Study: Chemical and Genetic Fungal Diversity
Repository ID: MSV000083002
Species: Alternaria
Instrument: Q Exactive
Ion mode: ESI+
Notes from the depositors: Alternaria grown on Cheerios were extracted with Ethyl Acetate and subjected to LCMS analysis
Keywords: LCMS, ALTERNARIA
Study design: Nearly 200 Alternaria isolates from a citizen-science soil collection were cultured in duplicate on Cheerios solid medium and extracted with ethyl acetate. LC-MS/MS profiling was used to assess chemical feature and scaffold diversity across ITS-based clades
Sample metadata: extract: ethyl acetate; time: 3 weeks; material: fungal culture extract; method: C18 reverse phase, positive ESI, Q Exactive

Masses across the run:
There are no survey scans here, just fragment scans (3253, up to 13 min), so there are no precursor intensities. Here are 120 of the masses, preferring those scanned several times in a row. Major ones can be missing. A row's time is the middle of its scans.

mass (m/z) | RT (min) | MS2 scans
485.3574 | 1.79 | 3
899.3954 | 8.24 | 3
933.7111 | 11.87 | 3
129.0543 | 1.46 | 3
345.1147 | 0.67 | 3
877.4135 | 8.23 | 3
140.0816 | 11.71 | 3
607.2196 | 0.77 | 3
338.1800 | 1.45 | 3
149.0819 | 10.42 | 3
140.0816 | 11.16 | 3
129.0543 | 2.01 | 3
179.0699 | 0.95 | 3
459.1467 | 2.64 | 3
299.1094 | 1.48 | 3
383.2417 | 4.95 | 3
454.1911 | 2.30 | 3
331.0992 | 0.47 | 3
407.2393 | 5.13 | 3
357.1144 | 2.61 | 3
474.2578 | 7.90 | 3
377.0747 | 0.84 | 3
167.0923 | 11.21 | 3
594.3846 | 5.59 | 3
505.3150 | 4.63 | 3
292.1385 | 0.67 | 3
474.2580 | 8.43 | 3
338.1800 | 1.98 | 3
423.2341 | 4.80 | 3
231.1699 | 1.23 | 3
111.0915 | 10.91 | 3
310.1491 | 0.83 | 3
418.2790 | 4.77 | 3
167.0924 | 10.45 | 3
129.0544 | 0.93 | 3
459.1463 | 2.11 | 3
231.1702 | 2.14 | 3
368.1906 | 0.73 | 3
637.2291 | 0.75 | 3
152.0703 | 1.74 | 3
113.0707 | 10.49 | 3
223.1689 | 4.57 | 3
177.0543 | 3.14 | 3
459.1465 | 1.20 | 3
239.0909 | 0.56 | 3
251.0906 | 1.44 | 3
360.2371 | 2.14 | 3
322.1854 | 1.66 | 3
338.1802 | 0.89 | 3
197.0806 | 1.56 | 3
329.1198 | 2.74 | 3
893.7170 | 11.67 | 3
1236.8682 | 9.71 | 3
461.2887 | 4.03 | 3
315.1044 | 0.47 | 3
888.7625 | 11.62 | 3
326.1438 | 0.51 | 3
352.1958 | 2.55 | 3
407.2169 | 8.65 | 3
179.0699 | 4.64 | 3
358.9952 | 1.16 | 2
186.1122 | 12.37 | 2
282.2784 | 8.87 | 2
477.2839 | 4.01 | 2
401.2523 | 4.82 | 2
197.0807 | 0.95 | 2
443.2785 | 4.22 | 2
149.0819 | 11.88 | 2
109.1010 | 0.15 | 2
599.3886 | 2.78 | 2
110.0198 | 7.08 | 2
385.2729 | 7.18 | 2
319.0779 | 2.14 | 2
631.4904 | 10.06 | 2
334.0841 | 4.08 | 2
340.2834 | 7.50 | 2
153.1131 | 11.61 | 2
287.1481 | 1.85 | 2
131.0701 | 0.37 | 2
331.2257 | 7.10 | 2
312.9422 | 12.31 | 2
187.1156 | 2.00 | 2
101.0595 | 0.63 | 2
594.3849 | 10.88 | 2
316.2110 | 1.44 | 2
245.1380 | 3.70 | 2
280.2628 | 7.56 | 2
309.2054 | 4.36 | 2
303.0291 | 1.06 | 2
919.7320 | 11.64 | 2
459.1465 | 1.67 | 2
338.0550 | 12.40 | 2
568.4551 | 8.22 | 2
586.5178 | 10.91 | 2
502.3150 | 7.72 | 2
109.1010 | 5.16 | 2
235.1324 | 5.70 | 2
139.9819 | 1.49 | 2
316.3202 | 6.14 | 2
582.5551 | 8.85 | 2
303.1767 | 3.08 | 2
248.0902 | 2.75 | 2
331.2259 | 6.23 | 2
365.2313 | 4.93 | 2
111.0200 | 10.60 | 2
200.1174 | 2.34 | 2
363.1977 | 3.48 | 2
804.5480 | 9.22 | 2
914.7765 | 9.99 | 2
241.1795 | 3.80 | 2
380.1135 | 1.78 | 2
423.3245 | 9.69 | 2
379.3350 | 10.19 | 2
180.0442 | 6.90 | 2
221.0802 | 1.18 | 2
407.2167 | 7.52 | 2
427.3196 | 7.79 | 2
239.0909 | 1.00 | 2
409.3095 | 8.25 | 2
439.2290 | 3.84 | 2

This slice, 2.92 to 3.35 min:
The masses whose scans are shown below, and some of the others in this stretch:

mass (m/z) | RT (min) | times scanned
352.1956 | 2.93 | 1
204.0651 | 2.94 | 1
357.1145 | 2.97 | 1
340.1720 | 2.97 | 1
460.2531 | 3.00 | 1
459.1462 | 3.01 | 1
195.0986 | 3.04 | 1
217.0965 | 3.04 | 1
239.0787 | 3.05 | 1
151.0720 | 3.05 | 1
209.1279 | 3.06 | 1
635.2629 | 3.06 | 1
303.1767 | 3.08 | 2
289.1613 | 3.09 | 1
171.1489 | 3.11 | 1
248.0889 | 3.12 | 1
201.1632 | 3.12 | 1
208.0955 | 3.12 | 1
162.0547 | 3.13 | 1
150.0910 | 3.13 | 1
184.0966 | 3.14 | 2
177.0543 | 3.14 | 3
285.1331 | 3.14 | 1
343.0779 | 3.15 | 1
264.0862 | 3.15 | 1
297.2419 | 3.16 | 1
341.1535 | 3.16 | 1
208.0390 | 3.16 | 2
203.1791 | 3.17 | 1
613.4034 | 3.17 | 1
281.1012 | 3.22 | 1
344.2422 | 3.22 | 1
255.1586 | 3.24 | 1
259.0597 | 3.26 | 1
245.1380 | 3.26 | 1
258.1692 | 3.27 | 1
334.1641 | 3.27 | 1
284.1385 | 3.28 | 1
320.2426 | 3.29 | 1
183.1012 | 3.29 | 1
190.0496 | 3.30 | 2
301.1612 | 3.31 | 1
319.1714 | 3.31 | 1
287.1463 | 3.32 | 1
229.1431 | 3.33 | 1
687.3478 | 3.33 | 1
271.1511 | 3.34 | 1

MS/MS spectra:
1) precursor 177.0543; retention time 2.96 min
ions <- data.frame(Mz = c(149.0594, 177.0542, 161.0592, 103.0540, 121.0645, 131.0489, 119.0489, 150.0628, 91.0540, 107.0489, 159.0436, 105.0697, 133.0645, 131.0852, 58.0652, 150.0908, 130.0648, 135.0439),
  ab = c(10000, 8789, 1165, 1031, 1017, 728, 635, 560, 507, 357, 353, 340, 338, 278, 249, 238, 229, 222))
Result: Ion formula C10H9O3+; adduct and structure open. Possibly formed in the source. Confidence 1.00.
Peaks:
- 177.0542 precursor
- 149.0594 C9H9O2+ (CO lost)
- 131.0489 C9H7O+ (CH2O2 lost)
- 121.0645 C8H9O+ (C2O2 lost)
- 119.0489 C8H7O+ (C2H2O2 lost)
- 103.0540 C8H7+ (C2H2O3 lost)
- 91.0540 C7H7+ (C3H2O3 lost)

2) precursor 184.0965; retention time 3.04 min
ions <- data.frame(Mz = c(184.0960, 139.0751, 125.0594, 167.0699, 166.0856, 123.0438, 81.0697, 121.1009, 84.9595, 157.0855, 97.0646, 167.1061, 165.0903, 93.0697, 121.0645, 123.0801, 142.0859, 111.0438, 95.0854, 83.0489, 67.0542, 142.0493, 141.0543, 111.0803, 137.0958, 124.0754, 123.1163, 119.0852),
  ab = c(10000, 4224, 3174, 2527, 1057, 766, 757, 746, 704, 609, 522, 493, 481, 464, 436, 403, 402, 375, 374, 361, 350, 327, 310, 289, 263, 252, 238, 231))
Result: Ion formula C9H14NO3+; adduct and structure open. Confidence 1.00.
Peaks:
- 184.0960 precursor
- 167.0699 C9H11O3+ (NH3 lost)
- 166.0856 C9H12NO2+ (H2O lost)
- 157.0855 C8H13O3+ (HCN lost)
- 142.0859 C7H12NO2+ (C2H2O lost)
- 142.0493 C6H8NO3+ (C3H6 lost)
- 141.0543 C7H9O3+ (C2H5N lost)
- 139.0751 C8H11O2+ (CH3NO lost)
- 125.0594 C7H9O2+ (C2H5NO lost)
- 124.0754 C7H10NO+ (C2H4O2 lost)
- 123.0801 C8H11O+ (CH3NO2 lost)
- 123.0438 C7H7O2+ (C2H7NO lost)
- 121.0645 C8H9O+ (CH5NO2 lost)
- 111.0803 C7H11O+ (C2H3NO2 lost)
- 111.0438 C6H7O2+ (C3H7NO lost)
- 97.0646 C6H9O+ (C3H5NO2 lost)
- 95.0854 C7H11+ (C2H3NO3 lost)
- 93.0697 C7H9+ (C2H5NO3 lost)
- 83.0489 C5H7O+
- 81.0697 C6H9+
- 67.0542 C5H7+

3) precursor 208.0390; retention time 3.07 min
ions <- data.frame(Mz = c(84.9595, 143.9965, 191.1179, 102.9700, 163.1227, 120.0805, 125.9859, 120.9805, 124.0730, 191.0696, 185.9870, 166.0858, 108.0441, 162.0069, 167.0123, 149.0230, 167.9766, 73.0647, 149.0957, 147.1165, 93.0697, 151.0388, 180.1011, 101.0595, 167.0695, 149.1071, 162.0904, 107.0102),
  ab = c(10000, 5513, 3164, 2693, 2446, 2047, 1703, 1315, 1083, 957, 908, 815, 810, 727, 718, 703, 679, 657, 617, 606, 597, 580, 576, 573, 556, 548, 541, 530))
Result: Small ions: 73.0647 C4H9O+.

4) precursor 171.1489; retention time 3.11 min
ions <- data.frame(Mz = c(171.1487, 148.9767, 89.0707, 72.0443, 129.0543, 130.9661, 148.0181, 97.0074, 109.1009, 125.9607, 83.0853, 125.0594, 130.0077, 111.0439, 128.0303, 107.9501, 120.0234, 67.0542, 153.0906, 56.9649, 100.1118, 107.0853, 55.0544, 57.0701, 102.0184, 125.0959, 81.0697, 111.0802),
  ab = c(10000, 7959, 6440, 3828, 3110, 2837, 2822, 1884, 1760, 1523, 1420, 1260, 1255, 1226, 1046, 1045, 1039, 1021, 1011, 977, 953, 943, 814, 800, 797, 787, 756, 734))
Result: Ion formula probably C9H19N2O+. Much of the strong signal is not assigned to this ion.

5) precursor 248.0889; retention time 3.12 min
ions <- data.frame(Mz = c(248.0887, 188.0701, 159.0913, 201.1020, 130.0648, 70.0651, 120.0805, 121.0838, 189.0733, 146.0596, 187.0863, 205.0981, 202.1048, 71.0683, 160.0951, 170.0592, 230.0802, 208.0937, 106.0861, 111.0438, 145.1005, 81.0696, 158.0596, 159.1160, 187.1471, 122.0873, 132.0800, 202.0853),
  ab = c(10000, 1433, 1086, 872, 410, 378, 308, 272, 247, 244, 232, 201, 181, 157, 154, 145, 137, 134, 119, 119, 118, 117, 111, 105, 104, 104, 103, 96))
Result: Ion formula probably C11H15NNaO4+. A better scan would help confirm this.

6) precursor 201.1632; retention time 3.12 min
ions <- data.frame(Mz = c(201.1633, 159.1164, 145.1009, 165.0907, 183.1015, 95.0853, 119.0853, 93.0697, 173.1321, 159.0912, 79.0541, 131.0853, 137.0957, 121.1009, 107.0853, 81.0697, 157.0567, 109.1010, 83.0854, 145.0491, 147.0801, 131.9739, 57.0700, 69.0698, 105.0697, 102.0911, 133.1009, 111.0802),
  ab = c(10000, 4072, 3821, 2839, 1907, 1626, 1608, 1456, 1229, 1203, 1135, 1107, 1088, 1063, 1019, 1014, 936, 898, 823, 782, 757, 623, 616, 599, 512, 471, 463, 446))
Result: Ion formula C15H21+; adduct and structure open. Confidence 1.00.
Peaks:
- 201.1633 precursor
- 173.1321 C13H17+ (C2H4 lost)
- 159.1164 C12H15+ (C3H6 lost)
- 145.1009 C11H13+ (C4H8 lost)
- 133.1009 C10H13+ (C5H8 lost)
- 131.0853 C10H11+ (C5H10 lost)
- 119.0853 C9H11+ (C6H10 lost)
- 109.1010 C8H13+ (C7H8 lost)
- 107.0853 C8H11+ (C7H10 lost)
- 105.0697 C8H9+ (C7H12 lost)
- 95.0853 C7H11+
- 93.0697 C7H9+
- 83.0854 C6H11+
- 81.0697 C6H9+
- 79.0541 C6H7+
- 69.0698 C5H9+
- 57.0700 C4H9+

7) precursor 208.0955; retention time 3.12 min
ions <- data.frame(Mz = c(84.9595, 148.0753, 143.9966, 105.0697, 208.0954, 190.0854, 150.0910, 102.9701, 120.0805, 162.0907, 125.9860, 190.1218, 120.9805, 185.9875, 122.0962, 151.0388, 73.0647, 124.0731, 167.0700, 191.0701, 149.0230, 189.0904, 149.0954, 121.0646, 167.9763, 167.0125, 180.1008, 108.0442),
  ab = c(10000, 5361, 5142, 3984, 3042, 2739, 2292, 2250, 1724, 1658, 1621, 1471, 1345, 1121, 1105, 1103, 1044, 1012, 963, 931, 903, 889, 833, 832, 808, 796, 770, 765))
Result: Ion formula C11H14NO3+; adduct and structure open.

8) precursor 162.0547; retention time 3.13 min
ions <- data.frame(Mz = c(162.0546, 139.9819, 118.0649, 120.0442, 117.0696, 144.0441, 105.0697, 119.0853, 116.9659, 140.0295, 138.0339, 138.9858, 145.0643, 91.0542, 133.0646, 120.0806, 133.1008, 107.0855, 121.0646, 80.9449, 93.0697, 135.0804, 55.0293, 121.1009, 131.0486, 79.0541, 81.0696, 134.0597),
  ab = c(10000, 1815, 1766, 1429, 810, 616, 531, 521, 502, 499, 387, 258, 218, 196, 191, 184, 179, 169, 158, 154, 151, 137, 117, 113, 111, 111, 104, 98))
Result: Ion formula C9H8NO2+; adduct and structure open.

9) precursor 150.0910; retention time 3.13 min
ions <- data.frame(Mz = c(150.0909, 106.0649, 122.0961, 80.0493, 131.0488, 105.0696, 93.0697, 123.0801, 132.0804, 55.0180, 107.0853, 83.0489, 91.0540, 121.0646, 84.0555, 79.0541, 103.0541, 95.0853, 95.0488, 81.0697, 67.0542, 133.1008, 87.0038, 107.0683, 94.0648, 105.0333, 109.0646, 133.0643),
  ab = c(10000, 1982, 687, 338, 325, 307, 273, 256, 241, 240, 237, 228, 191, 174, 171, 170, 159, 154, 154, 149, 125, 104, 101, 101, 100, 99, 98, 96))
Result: Ion formula C9H12NO+; adduct and structure open. Confidence 1.00.
Peaks:
- 150.0909 precursor
- 133.0643 C9H9O+ (NH3 lost)
- 132.0804 C9H10N+ (H2O lost)
- 123.0801 C8H11O+ (HCN lost)
- 122.0961 C8H12N+ (CO lost)
- 121.0646 C8H9O+ (CH3N lost)
- 109.0646 C7H9O+ (C2H3N lost)
- 107.0853 C8H11+ (HNCO lost)
- 106.0649 C7H8N+ (C2H4O lost)
- 105.0696 C8H9+ (CH3NO lost)
- 105.0333 C7H5O+ (C2H7N lost)
- 103.0541 C8H7+ (CH5NO lost)
- 95.0853 C7H11+ (C2HNO lost)
- 95.0488 C6H7O+ (C3H5N lost)
- 94.0648 C6H8N+ (C3H4O lost)
- 93.0697 C7H9+ (C2H3NO lost)
- 91.0540 C7H7+ (C2H5NO lost)
- 83.0489 C5H7O+ (C4H5N lost)
- 81.0697 C6H9+ (C3H3NO lost)
- 80.0493 C5H6N+ (C4H6O lost)
- 79.0541 C6H7+ (C3H5NO lost)
- 67.0542 C5H7+ (C4H5NO lost)
- 55.0180 C3H3O+ (C6H9N lost)

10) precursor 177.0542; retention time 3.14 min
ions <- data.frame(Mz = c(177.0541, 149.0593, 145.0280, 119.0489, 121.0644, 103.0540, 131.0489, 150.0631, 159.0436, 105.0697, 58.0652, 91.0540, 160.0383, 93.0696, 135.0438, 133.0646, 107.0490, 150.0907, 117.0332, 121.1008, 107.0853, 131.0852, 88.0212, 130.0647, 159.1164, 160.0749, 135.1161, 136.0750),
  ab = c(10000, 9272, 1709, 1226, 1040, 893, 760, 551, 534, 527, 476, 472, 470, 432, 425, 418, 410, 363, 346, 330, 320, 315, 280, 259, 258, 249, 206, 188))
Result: Ion formula C10H9O3+; adduct and structure open. Confidence 1.00.
Peaks:
- 177.0541 precursor
- 159.0436 C10H7O2+ (H2O lost)
- 149.0593 C9H9O2+ (CO lost)
- 145.0280 C9H5O2+ (CH4O lost)
- 135.0438 C8H7O2+ (C2H2O lost)
- 133.0646 C9H9O+ (CO2 lost)
- 131.0489 C9H7O+ (CH2O2 lost)
- 121.0644 C8H9O+ (C2O2 lost)
- 119.0489 C8H7O+ (C2H2O2 lost)
- 107.0490 C7H7O+ (C3H2O2 lost)
- 105.0697 C8H9+ (C2O3 lost)
- 103.0540 C8H7+ (C2H2O3 lost)
- 93.0696 C7H9+ (C3O3 lost)
- 91.0540 C7H7+ (C3H2O3 lost)

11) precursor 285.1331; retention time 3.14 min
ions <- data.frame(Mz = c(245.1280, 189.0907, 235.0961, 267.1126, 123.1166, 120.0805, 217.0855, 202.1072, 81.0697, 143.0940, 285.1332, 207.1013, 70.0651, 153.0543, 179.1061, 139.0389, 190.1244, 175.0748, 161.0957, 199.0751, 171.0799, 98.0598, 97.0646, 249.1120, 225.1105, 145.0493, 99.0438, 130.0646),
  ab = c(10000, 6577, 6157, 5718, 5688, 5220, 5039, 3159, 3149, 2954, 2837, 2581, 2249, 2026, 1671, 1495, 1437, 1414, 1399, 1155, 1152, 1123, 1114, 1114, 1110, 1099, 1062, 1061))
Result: Likely calcium adduct ion: CaC8H25N2O6+. Confidence 0.55.

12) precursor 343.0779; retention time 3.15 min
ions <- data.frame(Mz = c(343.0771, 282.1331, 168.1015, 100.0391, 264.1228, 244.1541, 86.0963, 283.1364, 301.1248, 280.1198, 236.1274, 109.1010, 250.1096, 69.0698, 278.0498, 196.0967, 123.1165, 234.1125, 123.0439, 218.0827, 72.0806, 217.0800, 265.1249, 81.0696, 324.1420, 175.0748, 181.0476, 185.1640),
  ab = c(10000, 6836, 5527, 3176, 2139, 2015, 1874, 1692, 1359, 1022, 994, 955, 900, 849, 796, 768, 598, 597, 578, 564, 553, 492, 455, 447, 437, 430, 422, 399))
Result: Small ions: 123.1165 C9H15+, 123.0439 C7H7O2+, 109.1010 C8H13+, 100.0391 C4H6NO2+, 86.0963 C5H12N+, 81.0696 C6H9+, 72.0806 C4H10N+, 69.0698 C5H9+.

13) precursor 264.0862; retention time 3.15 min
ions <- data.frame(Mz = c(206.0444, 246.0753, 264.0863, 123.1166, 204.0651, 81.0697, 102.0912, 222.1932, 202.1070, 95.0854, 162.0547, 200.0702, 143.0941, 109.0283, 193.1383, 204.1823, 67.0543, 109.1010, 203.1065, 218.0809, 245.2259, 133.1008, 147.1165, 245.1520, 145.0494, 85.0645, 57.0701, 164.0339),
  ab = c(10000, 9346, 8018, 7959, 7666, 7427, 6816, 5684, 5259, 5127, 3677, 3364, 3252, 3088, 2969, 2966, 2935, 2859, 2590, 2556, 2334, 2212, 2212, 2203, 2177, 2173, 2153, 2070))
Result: Ion formula probably C13H14NO5+. Confidence 0.90.
Peaks:
- 264.0863 precursor
- 246.0753 C13H12NO4+ (H2O lost)
- 218.0809 C12H12NO3+ (CH2O2 lost)
- 206.0444 C10H8NO4+ (C3H6O lost)
- 204.0651 C11H10NO3+ (C2H4O2 lost)
- 200.0702 C12H10NO2+ (CH2O2 + H2O lost)
- 164.0339 C8H6NO3+
- 162.0547 C9H8NO2+
- 145.0494 C6H9O4+
- 133.1008 C10H13+
- 109.0283 C6H5O2+
- 95.0854 C7H11+
- 85.0645 C5H9O+
- 81.0697 C6H9+
- 67.0543 C5H7+
- 57.0701 C4H9+
Candidates for C13H13NO5 [M+H]+, with the chance of each:
- 3-(2-carboxyethyl)-5-methoxy-1H-indole-2-carboxylic acid, COc1ccc2[nH]c(C(=O)O)c(CCC(=O)O)c2c1 (0.19)
- 3-(3-carboxypropyl)-6-hydroxy-1H-indole-5-carboxylic acid, O=C(O)CCCc1c[nH]c2cc(O)c(C(=O)O)cc12 (0.04)
- other (0.77)

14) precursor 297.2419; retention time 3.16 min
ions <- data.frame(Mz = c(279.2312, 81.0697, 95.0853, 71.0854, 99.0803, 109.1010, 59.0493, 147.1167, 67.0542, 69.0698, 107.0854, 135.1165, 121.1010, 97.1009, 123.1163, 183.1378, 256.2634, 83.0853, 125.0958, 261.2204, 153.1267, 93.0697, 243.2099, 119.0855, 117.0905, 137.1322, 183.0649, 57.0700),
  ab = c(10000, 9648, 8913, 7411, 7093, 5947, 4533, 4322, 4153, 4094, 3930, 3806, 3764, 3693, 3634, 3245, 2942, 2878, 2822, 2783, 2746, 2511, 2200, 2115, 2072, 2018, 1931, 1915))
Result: Ion formula C18H33O3+; adduct and structure open. Confidence 1.00.
Peaks:
- 279.2312 C18H31O2+ (H2O lost)
- 261.2204 C18H29O+ (2 H2O lost)
- 243.2099 C18H27+ (3 H2O lost)
- 183.1378 C11H19O2+
- 153.1267 C10H17O+
- 147.1167 C11H15+
- 137.1322 C10H17+
- 135.1165 C10H15+
- 125.0958 C8H13O+
- 123.1163 C9H15+
- 119.0855 C9H11+
- 117.0905 C6H13O2+
- 109.1010 C8H13+
- 107.0854 C8H11+
- 99.0803 C6H11O+
- 97.1009 C7H13+
- 95.0853 C7H11+
- 93.0697 C7H9+
- 83.0853 C6H11+
- 81.0697 C6H9+
- 71.0854 C5H11+
- 69.0698 C5H9+
- 67.0542 C5H7+
- 59.0493 C3H7O+
- 57.0700 C4H9+

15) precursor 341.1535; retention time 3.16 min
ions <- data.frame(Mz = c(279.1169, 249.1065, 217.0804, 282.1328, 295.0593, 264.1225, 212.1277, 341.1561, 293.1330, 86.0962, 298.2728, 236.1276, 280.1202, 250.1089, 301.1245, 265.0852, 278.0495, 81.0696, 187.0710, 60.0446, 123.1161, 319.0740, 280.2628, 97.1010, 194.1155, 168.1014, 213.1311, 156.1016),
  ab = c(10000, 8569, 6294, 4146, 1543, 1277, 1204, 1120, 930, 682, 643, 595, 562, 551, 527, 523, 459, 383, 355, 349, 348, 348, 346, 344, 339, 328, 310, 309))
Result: Ion C11H22N6NaO5+, likely [M+Na]+ of C11H22N6O5; structure open. Confidence 0.73.
Peaks:
- 341.1561 precursor
- 293.1330 C10H18N6NaO3+ (CH4O2 lost)
- 279.1169 C9H16N6NaO3+ (C2H6O2 lost)
- 249.1065 C8H14N6NaO2+ (C3H8O3 lost)
- 217.0804 C6H11N5O4+•
- 86.0962 C5H12N+
Candidates for C11H22N6O5 [M+Na]+, with the chance of each:
- COCNc1nc(N(CO)COC)nc(N(CO)COC)n1 (0.20)
- COCN(CO)c1nc(NCO)nc(N(COC)COC)n1 (0.17)
- other (0.63)

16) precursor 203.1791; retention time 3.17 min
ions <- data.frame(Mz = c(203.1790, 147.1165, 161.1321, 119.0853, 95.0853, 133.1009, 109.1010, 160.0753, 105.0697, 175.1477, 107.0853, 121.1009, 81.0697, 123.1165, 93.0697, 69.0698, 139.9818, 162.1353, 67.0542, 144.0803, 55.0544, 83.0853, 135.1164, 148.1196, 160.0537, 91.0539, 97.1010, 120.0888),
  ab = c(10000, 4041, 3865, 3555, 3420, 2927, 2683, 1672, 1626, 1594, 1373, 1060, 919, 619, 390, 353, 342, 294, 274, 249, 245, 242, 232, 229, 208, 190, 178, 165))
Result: Ion formula C15H23+; adduct and structure open. Confidence 1.00.
Peaks:
- 203.1790 precursor
- 175.1477 C13H19+ (C2H4 lost)
- 161.1321 C12H17+ (C3H6 lost)
- 147.1165 C11H15+ (C4H8 lost)
- 135.1164 C10H15+ (C5H8 lost)
- 133.1009 C10H13+ (C5H10 lost)
- 123.1165 C9H15+ (C6H8 lost)
- 119.0853 C9H11+ (C6H12 lost)
- 109.1010 C8H13+ (C7H10 lost)
- 107.0853 C8H11+ (C7H12 lost)
- 105.0697 C8H9+ (C7H14 lost)
- 97.1010 C7H13+
- 95.0853 C7H11+
- 93.0697 C7H9+
- 91.0539 C7H7+
- 83.0853 C6H11+
- 81.0697 C6H9+
- 69.0698 C5H9+
- 67.0542 C5H7+
- 55.0544 C4H7+

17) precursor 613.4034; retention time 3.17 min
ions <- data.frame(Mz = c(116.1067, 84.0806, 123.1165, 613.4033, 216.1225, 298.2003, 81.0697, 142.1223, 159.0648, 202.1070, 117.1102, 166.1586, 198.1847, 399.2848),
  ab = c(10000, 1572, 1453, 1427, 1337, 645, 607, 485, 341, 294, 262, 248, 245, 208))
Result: Ion formula probably C32H57N2O9+. Confidence 0.78.
Peaks:
- 613.4033 precursor
- 298.2003 C16H28NO4+
- 216.1225 C10H18NO4+
- 142.1223 C8H16NO+
- 123.1165 C9H15+
- 116.1067 C6H14NO+
- 84.0806 C5H10N+
- 81.0697 C6H9+

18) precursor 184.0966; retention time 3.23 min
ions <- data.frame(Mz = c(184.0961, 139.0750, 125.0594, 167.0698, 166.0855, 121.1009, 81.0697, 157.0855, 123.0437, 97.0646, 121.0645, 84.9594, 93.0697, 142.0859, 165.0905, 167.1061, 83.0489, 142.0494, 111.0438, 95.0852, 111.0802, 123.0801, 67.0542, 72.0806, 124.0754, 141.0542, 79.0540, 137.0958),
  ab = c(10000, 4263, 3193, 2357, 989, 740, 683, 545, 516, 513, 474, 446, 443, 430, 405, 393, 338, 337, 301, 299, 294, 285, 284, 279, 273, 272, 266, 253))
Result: Ion formula C9H14NO3+; adduct and structure open. Confidence 1.00.
Peaks:
- 184.0961 precursor
- 167.0698 C9H11O3+ (NH3 lost)
- 166.0855 C9H12NO2+ (H2O lost)
- 157.0855 C8H13O3+ (HCN lost)
- 142.0859 C7H12NO2+ (C2H2O lost)
- 142.0494 C6H8NO3+ (C3H6 lost)
- 141.0542 C7H9O3+ (C2H5N lost)
- 139.0750 C8H11O2+ (CH3NO lost)
- 125.0594 C7H9O2+ (C2H5NO lost)
- 124.0754 C7H10NO+ (C2H4O2 lost)
- 123.0801 C8H11O+ (CH3NO2 lost)
- 123.0437 C7H7O2+ (C2H7NO lost)
- 121.0645 C8H9O+ (CH5NO2 lost)
- 111.0802 C7H11O+ (C2H3NO2 lost)
- 111.0438 C6H7O2+ (C3H7NO lost)
- 97.0646 C6H9O+ (C3H5NO2 lost)
- 95.0852 C7H11+ (C2H3NO3 lost)
- 93.0697 C7H9+ (C2H5NO3 lost)
- 83.0489 C5H7O+
- 81.0697 C6H9+
- 79.0540 C6H7+
- 72.0806 C4H10N+
- 67.0542 C5H7+

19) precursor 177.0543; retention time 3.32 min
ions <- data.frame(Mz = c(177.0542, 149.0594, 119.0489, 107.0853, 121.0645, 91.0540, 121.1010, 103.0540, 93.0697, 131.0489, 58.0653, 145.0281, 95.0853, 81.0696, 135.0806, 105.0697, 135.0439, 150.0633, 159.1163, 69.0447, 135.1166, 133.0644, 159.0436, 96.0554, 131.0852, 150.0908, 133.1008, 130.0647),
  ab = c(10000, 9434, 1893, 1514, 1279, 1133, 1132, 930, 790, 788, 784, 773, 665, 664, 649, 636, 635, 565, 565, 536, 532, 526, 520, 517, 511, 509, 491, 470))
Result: Ion formula C10H9O3+; adduct and structure open. Confidence 0.99.
Peaks:
- 177.0542 precursor
- 159.0436 C10H7O2+ (H2O lost)
- 149.0594 C9H9O2+ (CO lost)
- 145.0281 C9H5O2+ (CH4O lost)
- 135.0439 C8H7O2+ (C2H2O lost)
- 133.0644 C9H9O+ (CO2 lost)
- 131.0489 C9H7O+ (CH2O2 lost)
- 121.0645 C8H9O+ (C2O2 lost)
- 119.0489 C8H7O+ (C2H2O2 lost)
- 105.0697 C8H9+ (C2O3 lost)
- 103.0540 C8H7+ (C2H2O3 lost)
- 93.0697 C7H9+ (C3O3 lost)
- 91.0540 C7H7+ (C3H2O3 lost)

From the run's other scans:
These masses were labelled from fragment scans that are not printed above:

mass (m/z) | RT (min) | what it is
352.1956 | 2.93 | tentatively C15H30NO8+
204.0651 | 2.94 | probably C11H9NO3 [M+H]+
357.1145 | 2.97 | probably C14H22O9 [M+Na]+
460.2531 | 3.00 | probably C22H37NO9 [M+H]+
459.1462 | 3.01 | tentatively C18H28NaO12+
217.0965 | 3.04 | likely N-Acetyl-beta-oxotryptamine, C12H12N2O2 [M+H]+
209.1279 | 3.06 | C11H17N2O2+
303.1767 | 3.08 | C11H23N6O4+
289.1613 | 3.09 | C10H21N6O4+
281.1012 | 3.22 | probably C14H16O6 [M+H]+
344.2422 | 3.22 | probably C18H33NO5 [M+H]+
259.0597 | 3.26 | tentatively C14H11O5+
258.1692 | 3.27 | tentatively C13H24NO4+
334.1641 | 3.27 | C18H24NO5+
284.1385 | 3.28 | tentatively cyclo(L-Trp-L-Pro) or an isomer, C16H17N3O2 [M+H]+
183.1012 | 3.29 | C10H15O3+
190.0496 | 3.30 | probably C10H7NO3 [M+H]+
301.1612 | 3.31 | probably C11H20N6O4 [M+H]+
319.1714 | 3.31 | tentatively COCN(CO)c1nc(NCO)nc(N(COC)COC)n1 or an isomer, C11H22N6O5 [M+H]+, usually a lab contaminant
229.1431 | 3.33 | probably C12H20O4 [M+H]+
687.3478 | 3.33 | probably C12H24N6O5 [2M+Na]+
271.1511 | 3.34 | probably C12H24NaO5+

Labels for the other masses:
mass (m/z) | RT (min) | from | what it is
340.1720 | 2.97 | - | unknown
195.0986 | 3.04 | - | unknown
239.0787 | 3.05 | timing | probably [M+Na]+ of the molecule that gives 217.0965 (likely N-Acetyl-beta-oxotryptamine)
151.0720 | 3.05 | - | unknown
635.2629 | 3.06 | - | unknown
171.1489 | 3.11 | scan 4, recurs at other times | tentatively C9H19N2O+ (the spectrum may be mixed) (perhaps background, or a peak's tail)
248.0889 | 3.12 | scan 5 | tentatively C11H15NNaO4+
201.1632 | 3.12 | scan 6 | C15H21+
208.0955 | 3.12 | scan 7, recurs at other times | probably C11H14NO3+ (perhaps background, or a peak's tail)
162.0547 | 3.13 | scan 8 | probably C9H8NO2+
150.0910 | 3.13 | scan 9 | C9H12NO+
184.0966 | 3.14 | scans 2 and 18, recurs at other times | C9H14NO3+ (perhaps background, or a peak's tail)
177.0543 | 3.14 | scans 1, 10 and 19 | C10H9O3+
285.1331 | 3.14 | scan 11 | probably a calcium adduct ion
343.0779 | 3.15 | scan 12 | unknown
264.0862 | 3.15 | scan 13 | tentatively C13H14NO5+
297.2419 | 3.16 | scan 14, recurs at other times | C18H33O3+ (perhaps background, or a peak's tail)
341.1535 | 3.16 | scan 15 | probably C11H22N6O5 [M+Na]+
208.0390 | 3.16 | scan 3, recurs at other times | unknown (perhaps background, or a peak's tail)
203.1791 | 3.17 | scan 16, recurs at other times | C15H23+ (perhaps background, or a peak's tail)
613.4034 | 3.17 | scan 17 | tentatively C32H57N2O9+
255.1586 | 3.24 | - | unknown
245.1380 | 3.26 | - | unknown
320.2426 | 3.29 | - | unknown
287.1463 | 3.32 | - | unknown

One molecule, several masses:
- At 3.04 min, 2 masses probably come from one molecule, likely N-Acetyl-beta-oxotryptamine (C12H12N2O2): 217.0965 [M+H]+ and 239.0787 [M+Na]+.